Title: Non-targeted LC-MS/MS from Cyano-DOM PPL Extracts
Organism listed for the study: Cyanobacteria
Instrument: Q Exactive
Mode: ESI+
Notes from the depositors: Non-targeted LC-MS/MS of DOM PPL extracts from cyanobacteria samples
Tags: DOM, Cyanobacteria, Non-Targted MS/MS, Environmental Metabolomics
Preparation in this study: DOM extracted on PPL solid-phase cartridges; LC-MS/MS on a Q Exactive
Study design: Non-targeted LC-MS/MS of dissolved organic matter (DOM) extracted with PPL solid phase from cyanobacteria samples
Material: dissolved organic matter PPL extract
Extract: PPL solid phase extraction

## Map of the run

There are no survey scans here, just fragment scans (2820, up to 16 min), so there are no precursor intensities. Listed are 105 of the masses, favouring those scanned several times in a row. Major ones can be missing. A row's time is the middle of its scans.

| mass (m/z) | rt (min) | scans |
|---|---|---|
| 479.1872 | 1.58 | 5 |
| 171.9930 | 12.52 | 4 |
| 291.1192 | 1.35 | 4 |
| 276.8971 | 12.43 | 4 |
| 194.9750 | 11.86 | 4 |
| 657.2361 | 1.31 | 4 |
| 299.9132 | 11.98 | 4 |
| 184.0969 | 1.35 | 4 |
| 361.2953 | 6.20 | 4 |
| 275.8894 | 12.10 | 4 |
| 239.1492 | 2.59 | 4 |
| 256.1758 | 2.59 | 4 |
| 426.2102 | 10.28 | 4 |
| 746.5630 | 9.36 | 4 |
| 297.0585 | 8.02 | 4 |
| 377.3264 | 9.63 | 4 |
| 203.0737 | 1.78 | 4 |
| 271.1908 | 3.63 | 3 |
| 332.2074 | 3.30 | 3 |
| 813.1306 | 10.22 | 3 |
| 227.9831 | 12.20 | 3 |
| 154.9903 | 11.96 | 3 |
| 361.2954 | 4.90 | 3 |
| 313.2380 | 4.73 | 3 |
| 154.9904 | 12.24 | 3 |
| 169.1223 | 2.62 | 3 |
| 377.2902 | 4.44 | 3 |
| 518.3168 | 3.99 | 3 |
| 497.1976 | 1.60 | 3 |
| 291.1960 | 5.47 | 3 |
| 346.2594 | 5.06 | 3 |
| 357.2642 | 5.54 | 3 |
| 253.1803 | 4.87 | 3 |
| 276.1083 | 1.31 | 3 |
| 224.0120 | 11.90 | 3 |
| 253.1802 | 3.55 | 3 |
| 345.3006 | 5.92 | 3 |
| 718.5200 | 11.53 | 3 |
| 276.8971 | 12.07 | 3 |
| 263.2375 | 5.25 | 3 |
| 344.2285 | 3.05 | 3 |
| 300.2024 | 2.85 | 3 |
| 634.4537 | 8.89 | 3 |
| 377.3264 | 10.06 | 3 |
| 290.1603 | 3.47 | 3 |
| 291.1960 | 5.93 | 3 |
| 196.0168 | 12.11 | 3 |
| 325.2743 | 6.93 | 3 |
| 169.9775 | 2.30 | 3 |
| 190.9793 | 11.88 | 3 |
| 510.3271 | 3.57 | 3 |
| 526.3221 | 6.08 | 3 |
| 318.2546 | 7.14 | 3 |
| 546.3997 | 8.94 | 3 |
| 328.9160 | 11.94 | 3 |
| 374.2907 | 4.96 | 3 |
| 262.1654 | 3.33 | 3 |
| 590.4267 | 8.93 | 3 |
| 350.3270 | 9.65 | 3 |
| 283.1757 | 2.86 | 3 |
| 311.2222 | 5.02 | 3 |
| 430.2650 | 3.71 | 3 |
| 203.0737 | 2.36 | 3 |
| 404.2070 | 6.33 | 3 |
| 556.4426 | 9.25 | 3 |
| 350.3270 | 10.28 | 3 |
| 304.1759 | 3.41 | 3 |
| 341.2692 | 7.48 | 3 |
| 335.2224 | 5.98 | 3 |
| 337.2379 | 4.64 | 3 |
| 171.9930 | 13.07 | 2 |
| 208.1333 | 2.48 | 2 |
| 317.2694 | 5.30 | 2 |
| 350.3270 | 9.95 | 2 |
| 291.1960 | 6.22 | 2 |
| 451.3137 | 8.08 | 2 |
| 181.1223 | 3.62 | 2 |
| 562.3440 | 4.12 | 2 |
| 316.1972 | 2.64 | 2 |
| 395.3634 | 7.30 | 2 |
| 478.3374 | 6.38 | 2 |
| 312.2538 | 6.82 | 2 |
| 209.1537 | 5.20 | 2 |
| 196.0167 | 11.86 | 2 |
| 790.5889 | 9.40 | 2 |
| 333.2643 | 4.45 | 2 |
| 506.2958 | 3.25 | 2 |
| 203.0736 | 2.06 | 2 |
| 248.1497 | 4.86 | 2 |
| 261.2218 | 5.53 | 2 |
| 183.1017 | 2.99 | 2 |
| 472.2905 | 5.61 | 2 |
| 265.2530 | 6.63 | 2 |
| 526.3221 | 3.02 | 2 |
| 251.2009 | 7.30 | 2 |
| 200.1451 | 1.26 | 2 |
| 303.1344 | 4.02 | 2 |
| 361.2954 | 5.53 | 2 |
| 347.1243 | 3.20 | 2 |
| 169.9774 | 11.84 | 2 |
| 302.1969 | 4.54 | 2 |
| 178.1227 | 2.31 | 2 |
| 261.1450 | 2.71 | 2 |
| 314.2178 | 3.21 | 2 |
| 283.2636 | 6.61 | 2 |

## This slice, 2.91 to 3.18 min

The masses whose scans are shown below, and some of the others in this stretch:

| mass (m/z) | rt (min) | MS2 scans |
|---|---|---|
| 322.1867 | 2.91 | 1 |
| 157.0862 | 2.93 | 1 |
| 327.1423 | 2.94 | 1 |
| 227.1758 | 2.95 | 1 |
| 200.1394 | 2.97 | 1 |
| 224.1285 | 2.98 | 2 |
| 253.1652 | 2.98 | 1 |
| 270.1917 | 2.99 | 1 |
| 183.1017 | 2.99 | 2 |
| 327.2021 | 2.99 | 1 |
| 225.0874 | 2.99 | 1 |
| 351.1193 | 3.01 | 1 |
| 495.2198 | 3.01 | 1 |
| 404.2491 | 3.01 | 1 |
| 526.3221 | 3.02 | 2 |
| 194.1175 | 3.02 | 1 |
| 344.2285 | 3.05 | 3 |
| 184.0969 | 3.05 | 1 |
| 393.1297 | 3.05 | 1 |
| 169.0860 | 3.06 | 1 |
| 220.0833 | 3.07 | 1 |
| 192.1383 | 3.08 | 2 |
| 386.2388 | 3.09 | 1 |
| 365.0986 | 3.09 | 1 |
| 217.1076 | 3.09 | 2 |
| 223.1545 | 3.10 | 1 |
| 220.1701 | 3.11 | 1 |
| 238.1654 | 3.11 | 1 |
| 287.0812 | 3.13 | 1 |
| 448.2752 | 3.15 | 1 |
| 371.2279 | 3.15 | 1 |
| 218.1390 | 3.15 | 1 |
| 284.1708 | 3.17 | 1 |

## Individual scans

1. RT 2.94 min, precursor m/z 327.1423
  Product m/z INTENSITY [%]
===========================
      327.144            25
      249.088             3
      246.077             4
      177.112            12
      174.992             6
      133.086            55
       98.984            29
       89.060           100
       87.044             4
C14H24NaO7+; most likely C14H24O7 as [M+Na]+. No structure assigned. A better scan would help confirm this.
Peaks: 89.060 C4H9O2+; 133.086 C6H13O3+; 177.112 C8H17O4+; 327.144 precursor

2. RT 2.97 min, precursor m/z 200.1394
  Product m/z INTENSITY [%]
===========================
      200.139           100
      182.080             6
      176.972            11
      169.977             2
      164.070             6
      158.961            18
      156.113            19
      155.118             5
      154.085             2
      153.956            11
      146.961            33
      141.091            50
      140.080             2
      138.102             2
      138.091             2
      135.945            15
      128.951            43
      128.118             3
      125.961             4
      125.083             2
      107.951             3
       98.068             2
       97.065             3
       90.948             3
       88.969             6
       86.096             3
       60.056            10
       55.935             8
Best ion formula, uncertain: C9H18N3O2+. This spectrum alone may not be enough to confirm it.

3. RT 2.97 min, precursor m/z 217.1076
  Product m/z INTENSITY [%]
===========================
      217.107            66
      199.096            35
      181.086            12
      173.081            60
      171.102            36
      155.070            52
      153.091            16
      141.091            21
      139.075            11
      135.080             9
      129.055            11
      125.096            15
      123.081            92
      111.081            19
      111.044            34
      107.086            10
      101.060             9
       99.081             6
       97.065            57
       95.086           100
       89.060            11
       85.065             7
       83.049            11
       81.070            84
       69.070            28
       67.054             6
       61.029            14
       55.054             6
Composition C10H17O5+; not identified further.
Peaks: 55.054 C4H7+; 61.029 C2H5O2+; 67.054 C5H7+; 69.070 C5H9+; 81.070 C6H9+; 83.049 C5H7O+; 85.065 C5H9O+; 89.060 C4H9O2+; 95.086 C7H11+; 97.065 C6H9O+; 99.081 C6H11O+; 101.060 C5H9O2+; 107.086 C8H11+; 111.044 C6H7O2+; 111.081 C7H11O+; 123.081 C8H11O+; 125.096 C8H13O+; 129.055 C6H9O3+; 135.080 C9H11O+; 139.075 C8H11O2+; 141.091 C8H13O2+; 153.091 C9H13O2+; 155.070 C8H11O3+; 171.102 C9H15O3+; 173.081 C8H13O4+; 181.086 C10H13O3+; 199.096 C10H15O4+; 217.107 precursor

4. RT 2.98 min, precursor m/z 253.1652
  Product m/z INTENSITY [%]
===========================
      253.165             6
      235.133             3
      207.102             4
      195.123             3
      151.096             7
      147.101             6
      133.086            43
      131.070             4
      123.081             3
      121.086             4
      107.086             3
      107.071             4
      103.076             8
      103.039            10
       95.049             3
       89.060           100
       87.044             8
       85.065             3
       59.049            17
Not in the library, but it fragments like Tetraethyleneglycol monobutyl ether (CCCCOCCOCCOCCOCCO) offset by +1.9793 = +O -CH2. (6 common, 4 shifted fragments) Ion C11H25O6+, neutral C11H24O6. Treat the relationship as a lead only.
Peaks: 59.049 C3H7O+; 85.065 C5H9O+; 87.044 C4H7O2+; 89.060 C4H9O2+; 103.076 C5H11O2+; 107.071 C4H11O3+; 133.086 C6H13O3+; 147.101 C7H15O3+; 151.096 C6H15O4+; 195.123 C8H19O5+; 253.165 precursor

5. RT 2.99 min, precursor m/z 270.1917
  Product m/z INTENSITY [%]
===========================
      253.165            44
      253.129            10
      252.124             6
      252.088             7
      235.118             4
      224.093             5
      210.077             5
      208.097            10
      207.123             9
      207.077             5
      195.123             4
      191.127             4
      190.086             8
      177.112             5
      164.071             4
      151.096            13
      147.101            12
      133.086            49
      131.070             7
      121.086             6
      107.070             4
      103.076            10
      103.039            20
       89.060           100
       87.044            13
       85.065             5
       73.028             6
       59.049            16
C11H28NO6+; most likely C11H24O6 as [M+NH4]+. No structure assigned. Class: Organooxygen compounds.
Peaks: 59.049 C3H7O+; 73.028 C3H5O2+; 85.065 C5H9O+; 87.044 C4H7O2+; 89.060 C4H9O2+; 103.039 C4H7O3+; 103.076 C5H11O2+; 107.070 C4H11O3+; 121.086 C5H13O3+; 131.070 C6H11O3+; 133.086 C6H13O3+; 147.101 C7H15O3+; 151.096 C6H15O4+; 177.112 C8H17O4+; 191.127 C9H19O4+; 195.123 C8H19O5+; 207.123 C9H19O5+; 253.165 C11H25O6+
Chance of each structure for C11H24O6 [M+NH4]+: CC(CO)OCCOCCOCCOCCO (in silico) (0.10); CC(O)COCCOCCOCCOCCO (0.10); 2,5,8,11,14-Pentaoxahexadecan-16-ol, COCCOCCOCCOCCOCCO (0.07); not listed (0.73)

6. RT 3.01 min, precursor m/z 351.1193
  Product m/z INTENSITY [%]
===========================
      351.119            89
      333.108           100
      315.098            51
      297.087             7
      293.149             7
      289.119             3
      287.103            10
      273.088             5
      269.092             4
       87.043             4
C16H19N2O7+; most likely C16H18N2O7 as [M+H]+. No structure assigned.
Peaks: 273.088 C14H13N2O4+; 287.103 C15H15N2O4+; 297.087 C16H13N2O4+; 315.098 C16H15N2O5+; 333.108 C16H17N2O6+; 351.119 precursor

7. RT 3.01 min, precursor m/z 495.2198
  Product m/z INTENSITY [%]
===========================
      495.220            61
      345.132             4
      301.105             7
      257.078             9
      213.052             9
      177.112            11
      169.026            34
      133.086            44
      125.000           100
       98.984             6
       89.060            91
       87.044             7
C18H40O13P+; most likely C18H39O13P as [M+H]+. No structure assigned. Class: Organic phosphoric acids and derivatives.
Peaks: 87.044 C4H7O2+; 89.060 C4H9O2+; 98.984 H4O4P+; 125.000 C2H6O4P+; 133.086 C6H13O3+; 169.026 C4H10O5P+; 177.112 C8H17O4+; 213.052 C6H14O6P+; 257.078 C8H18O7P+; 301.105 C10H22O8P+; 495.220 precursor
Chance of each structure for C18H39O13P [M+H]+: O=P(O)(O)OCCOCCOCCOCCOCCOCCOCCOCCOCCO (in silico) (0.19); tris[2-[2-(2-hydroxyethoxy)ethoxy]ethyl] phosphate, O=P(OCCOCCOCCO)(OCCOCCOCCO)OCCOCCOCCO (0.05); not listed (0.76)

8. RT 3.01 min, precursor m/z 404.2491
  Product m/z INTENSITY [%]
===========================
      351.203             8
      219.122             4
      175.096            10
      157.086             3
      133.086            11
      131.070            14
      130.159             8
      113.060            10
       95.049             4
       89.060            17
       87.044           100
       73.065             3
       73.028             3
Best ion formula, uncertain: C16H38NO10+. Another ion of the same compound would help confirm this.
Peaks: 87.044 C4H7O2+; 89.060 C4H9O2+; 95.049 C6H7O+; 113.060 C6H9O2+; 130.159 C8H20N+; 131.070 C6H11O3+; 133.086 C6H13O3+; 175.096 C8H15O4+; 351.203 C16H31O8+

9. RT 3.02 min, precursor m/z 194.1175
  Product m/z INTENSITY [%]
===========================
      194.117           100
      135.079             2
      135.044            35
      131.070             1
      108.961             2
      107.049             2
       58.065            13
Tentatively (4-carboxyphenyl)methyl-trimethylazanium, C[N+](C)(C)Cc1ccc(C(=O)O)cc1 or a related isomer (C11H16NO2, [M]+).
Peaks: 58.065 C3H8N+; 107.049 C7H7O+; 135.044 C8H7O2+; 194.117 precursor
Chance of each structure for C11H16NO2 [M]+: (4-carboxyphenyl)methyl-trimethylazanium, C[N+](C)(C)Cc1ccc(C(=O)O)cc1 (0.35); (3-carboxyphenyl)methyl-trimethylazanium, C[N+](C)(C)Cc1cccc(C(=O)O)c1 (0.06); not listed (0.59)

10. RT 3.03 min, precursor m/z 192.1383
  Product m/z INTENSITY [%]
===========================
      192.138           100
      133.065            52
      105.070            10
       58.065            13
Composition C12H18NO+; not identified further.
Peaks: 58.065 C3H8N+; 105.070 C8H9+; 133.065 C9H9O+; 192.138 precursor

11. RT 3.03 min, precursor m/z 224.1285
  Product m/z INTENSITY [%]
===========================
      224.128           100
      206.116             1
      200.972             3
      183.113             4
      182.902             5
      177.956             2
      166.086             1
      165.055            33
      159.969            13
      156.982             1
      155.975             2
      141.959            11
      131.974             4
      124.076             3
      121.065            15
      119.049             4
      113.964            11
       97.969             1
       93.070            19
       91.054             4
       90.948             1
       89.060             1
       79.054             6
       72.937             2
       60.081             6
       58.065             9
Composition C12H18NO3+; not identified further.
Peaks: 58.065 C3H8N+; 60.081 C3H10N+; 79.054 C6H7+; 91.054 C7H7+; 93.070 C7H9+; 119.049 C8H7O+; 121.065 C8H9O+; 124.076 C7H10NO+; 165.055 C9H9O3+; 224.128 precursor

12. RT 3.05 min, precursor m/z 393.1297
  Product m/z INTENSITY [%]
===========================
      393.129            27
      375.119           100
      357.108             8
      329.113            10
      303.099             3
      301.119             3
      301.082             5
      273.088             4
C18H21N2O8+; most likely C18H20N2O8 as [M+H]+. No structure assigned.
Peaks: 301.082 C15H13N2O5+; 329.113 C17H17N2O5+; 357.108 C18H17N2O6+; 375.119 C18H19N2O7+; 393.129 precursor
Chance of each structure for C18H20N2O8 [M+H]+: Cc1c(C(=O)O)[nH]c(-c2[nH]c(C(=O)O)c(C)c2CCC(=O)O)c1CCC(=O)O (0.09); Cc1c(C(=O)O)[nH]c(CCc2[nH]c(C(=O)O)c(C)c2CC(=O)O)c1CC(=O)O (0.03); not listed (0.88)

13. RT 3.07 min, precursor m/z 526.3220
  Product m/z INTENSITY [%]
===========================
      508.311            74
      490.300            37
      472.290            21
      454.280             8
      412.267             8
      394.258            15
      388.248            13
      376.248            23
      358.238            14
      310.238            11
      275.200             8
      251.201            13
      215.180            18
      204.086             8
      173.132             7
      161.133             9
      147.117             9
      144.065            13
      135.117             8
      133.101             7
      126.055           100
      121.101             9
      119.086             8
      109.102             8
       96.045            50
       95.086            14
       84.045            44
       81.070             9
Best ion formula, uncertain: C24H48NO11+.
Peaks: 81.070 C6H9+; 84.045 C4H6NO+; 95.086 C7H11+; 96.045 C5H6NO+; 109.102 C8H13+; 119.086 C9H11+; 121.101 C9H13+; 126.055 C6H8NO2+; 133.101 C10H13+; 135.117 C10H15+; 144.065 C6H10NO3+; 147.117 C11H15+; 161.133 C12H17+; 173.132 C13H17+; 204.086 C8H14NO5+; 215.180 C16H23+; 251.201 C16H27O2+; 275.200 C18H27O2+; 376.248 C22H34NO4+; 394.258 C22H36NO5+; 454.280 C24H40NO7+; 472.290 C24H42NO8+; 490.300 C24H44NO9+; 508.311 C24H46NO10+

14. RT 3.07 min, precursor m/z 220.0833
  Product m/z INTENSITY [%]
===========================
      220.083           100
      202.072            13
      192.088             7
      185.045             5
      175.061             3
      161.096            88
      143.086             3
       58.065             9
Composition C9H10N5O2+; not identified further.

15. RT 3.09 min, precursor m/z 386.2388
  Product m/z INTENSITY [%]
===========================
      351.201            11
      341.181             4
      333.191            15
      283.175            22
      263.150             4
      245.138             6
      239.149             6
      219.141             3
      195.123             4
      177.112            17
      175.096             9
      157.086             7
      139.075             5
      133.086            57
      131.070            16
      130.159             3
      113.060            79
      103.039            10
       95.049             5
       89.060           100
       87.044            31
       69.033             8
C16H36NO9+; most likely C16H32O9 as [M+NH4]+. No structure assigned.
Peaks: 69.033 C4H5O+; 87.044 C4H7O2+; 89.060 C4H9O2+; 95.049 C6H7O+; 103.039 C4H7O3+; 113.060 C6H9O2+; 131.070 C6H11O3+; 133.086 C6H13O3+; 139.075 C8H11O2+; 157.086 C8H13O3+; 175.096 C8H15O4+; 177.112 C8H17O4+; 195.123 C8H19O5+; 239.149 C10H23O6+; 283.175 C12H27O7+; 333.191 C16H29O7+; 341.181 C14H29O9+; 351.201 C16H31O8+
Chance of each structure for C16H32O9 [M+NH4]+: COC(=O)CCOCCOCCOCCOCCOCCOCCO (0.13); not listed (0.87)

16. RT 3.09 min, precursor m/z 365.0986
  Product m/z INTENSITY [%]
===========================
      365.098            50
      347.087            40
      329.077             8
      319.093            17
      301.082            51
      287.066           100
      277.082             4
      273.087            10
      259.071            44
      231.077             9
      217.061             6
C16H17N2O8+; most likely C16H16N2O8 as [M+H]+. No structure assigned.
Peaks: 217.061 C11H9N2O3+; 231.077 C12H11N2O3+; 259.071 C13H11N2O4+; 273.087 C14H13N2O4+; 287.066 C14H11N2O5+; 301.082 C15H13N2O5+; 319.093 C15H15N2O6+; 329.077 C16H13N2O6+; 347.087 C16H15N2O7+; 365.098 precursor

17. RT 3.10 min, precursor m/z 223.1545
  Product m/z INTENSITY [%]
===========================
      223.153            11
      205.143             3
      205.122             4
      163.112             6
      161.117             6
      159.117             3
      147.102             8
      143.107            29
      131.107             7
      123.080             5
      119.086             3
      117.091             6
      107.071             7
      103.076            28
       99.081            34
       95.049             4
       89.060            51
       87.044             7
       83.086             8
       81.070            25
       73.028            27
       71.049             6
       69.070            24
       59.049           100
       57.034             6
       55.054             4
C10H23O5+; most likely C10H22O5 as [M+H]+. No structure assigned.
Peaks: 55.054 C4H7+; 57.034 C3H5O+; 59.049 C3H7O+; 69.070 C5H9+; 71.049 C4H7O+; 73.028 C3H5O2+; 81.070 C6H9+; 83.086 C6H11+; 87.044 C4H7O2+; 89.060 C4H9O2+; 99.081 C6H11O+; 103.076 C5H11O2+; 107.071 C4H11O3+; 117.091 C6H13O2+; 123.080 C8H11O+; 131.107 C7H15O2+; 143.107 C8H15O2+; 147.102 C7H15O3+; 161.117 C8H17O3+; 223.153 precursor
Chance of each structure for C10H22O5 [M+H]+: CC(O)COC(C)COCCOCCO (in silico) (0.12); CC(O)COCC(C)OCCOCCO (in silico) (0.05); Tetraglyme, COCCOCCOCCOCCOC (0.04); not listed (0.79)

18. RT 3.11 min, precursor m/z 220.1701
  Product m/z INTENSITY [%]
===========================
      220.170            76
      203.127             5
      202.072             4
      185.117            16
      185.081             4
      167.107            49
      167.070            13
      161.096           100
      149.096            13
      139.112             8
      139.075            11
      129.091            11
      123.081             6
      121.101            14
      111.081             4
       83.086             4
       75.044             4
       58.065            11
Best ion formula, uncertain: C14H22NO+.
Peaks: 58.065 C3H8N+; 83.086 C6H11+; 121.101 C9H13+; 123.081 C8H11O+; 139.112 C9H15O+; 149.096 C10H13O+; 161.096 C11H13O+; 220.170 precursor

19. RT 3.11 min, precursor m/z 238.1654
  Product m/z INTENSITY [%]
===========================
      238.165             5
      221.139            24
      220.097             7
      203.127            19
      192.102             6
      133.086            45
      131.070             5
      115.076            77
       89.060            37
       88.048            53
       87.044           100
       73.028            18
[M+NH4]+ of C10H20O5; best candidate, uncertain: 15-Crown-5, C1COCCOCCOCCOCCO1.
Peaks: 73.028 C3H5O2+; 87.044 C4H7O2+; 89.060 C4H9O2+; 115.076 C6H11O2+; 133.086 C6H13O3+; 203.127 C10H19O4+; 221.139 C10H21O5+; 238.165 precursor
Chance of each structure: 15-Crown-5, C1COCCOCCOCCOCCO1 as [M+NH4]+ (0.59); 2-[2-[2-(2-ethenoxyethoxy)ethoxy]ethoxy]ethanol, C=COCCOCCOCCOCCO as [M+NH4]+ (0.07); 2-[2-[2-[2-(2-aminoethoxy)ethoxy]ethoxy]ethoxy]ethanol, NCCOCCOCCOCCOCCO as [M+H]+ (0.04); not listed (0.30)

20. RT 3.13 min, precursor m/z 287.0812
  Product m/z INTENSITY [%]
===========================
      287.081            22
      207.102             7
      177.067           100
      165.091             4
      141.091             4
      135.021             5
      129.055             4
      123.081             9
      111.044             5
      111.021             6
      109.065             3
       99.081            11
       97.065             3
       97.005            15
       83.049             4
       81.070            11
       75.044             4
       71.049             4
Likely CCC1(COP(C)(=O)OC)COP(C)(=O)OC1 (C9H20O6P2, [M+H]+). Class: Organooxygen compounds.
Peaks: 75.044 C3H7O2+; 81.070 C6H9+; 83.049 C5H7O+; 97.005 CH6O3P+; 99.081 C6H11O+; 111.021 C2H8O3P+; 111.044 C6H7O2+; 123.081 C8H11O+; 135.021 C4H8O3P+; 177.067 C7H14O3P+; 287.081 precursor
Chance of each structure for C9H20O6P2 [M+H]+: CCC1(COP(C)(=O)OC)COP(C)(=O)OC1 (0.74); not listed (0.26)

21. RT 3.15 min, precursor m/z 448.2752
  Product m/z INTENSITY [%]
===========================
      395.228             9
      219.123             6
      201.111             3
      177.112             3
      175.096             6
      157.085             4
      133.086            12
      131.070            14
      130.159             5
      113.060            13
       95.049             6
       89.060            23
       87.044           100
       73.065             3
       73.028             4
Best ion formula, uncertain: C18H42NO11+.
Peaks: 87.044 C4H7O2+; 89.060 C4H9O2+; 95.049 C6H7O+; 113.060 C6H9O2+; 131.070 C6H11O3+; 133.086 C6H13O3+; 175.096 C8H15O4+; 219.123 C10H19O5+; 395.228 C18H35O9+

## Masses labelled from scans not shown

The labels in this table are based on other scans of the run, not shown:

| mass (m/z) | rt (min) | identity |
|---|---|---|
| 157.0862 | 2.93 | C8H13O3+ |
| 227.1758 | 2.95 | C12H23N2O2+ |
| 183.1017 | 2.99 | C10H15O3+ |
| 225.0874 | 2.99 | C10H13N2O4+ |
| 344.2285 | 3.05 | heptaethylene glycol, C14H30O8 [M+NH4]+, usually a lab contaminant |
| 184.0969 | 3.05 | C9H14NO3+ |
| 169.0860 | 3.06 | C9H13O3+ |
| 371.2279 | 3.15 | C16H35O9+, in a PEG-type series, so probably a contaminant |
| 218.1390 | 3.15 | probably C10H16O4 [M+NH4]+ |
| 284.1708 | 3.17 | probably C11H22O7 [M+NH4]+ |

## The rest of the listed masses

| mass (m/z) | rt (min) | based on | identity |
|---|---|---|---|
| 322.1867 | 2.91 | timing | probably [M+NH4]+ of the molecule that gives 327.1423 (C14H24O7) |
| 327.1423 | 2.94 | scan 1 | probably C14H24O7 [M+Na]+ |
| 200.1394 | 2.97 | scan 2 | tentatively C9H18N3O2+ |
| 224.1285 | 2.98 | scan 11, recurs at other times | C12H18NO3+ (perhaps background, or a peak's tail) |
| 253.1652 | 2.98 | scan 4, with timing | probably [M+H]+ of the molecule that gives 270.1917 (C11H24O6) |
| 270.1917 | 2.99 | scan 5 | probably C11H24O6 [M+NH4]+ |
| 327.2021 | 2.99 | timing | probably [M+H]+ of the molecule that gives 344.2285 (heptaethylene glycol), usually a lab contaminant |
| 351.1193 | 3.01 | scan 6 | probably C16H18N2O7 [M+H]+ |
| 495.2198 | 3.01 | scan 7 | probably C18H39O13P [M+H]+ |
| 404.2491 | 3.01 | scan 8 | tentatively C16H38NO10+ |
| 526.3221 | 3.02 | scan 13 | tentatively C24H48NO11+ |
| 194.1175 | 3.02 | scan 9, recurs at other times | tentatively (4-carboxyphenyl)methyl-trimethylazanium or an isomer, C11H16NO2 [M]+, usually a lab contaminant (perhaps background, or a peak's tail) |
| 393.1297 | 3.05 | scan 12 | probably C18H20N2O8 [M+H]+ |
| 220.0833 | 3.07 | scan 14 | probably C9H10N5O2+ |
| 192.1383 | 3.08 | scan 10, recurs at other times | C12H18NO+ (perhaps background, or a peak's tail) |
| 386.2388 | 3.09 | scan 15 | probably C16H32O9 [M+NH4]+, in a PEG-type series, so probably a contaminant |
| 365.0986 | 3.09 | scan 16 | probably C16H16N2O8 [M+H]+ |
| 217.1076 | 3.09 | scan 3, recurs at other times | C10H17O5+ (perhaps background, or a peak's tail) |
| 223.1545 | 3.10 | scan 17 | probably C10H22O5 [M+H]+, in a PEG-type series, so probably a contaminant |
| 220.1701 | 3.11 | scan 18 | tentatively C14H22NO+ |
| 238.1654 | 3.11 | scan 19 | tentatively 15-Crown-5, C10H20O5 [M+NH4]+, usually a lab contaminant |
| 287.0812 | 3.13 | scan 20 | likely CCC1(COP(C)(=O)OC)COP(C)(=O)OC1, C9H20O6P2 [M+H]+, usually a lab contaminant |
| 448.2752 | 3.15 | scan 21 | tentatively C18H42NO11+ |

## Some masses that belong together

- At 2.94 min, 2 masses probably come from one molecule, C14H24O7: 327.1423 [M+Na]+ and 322.1867 [M+NH4]+.
- At 2.99 min, 2 masses probably come from one molecule, C11H24O6: 270.1917 [M+NH4]+ and 253.1652 [M+H]+.
- At 3.05 min, 2 masses probably come from one molecule, heptaethylene glycol (C14H30O8), usually a lab contaminant: 344.2285 [M+NH4]+ and 327.2021 [M+H]+.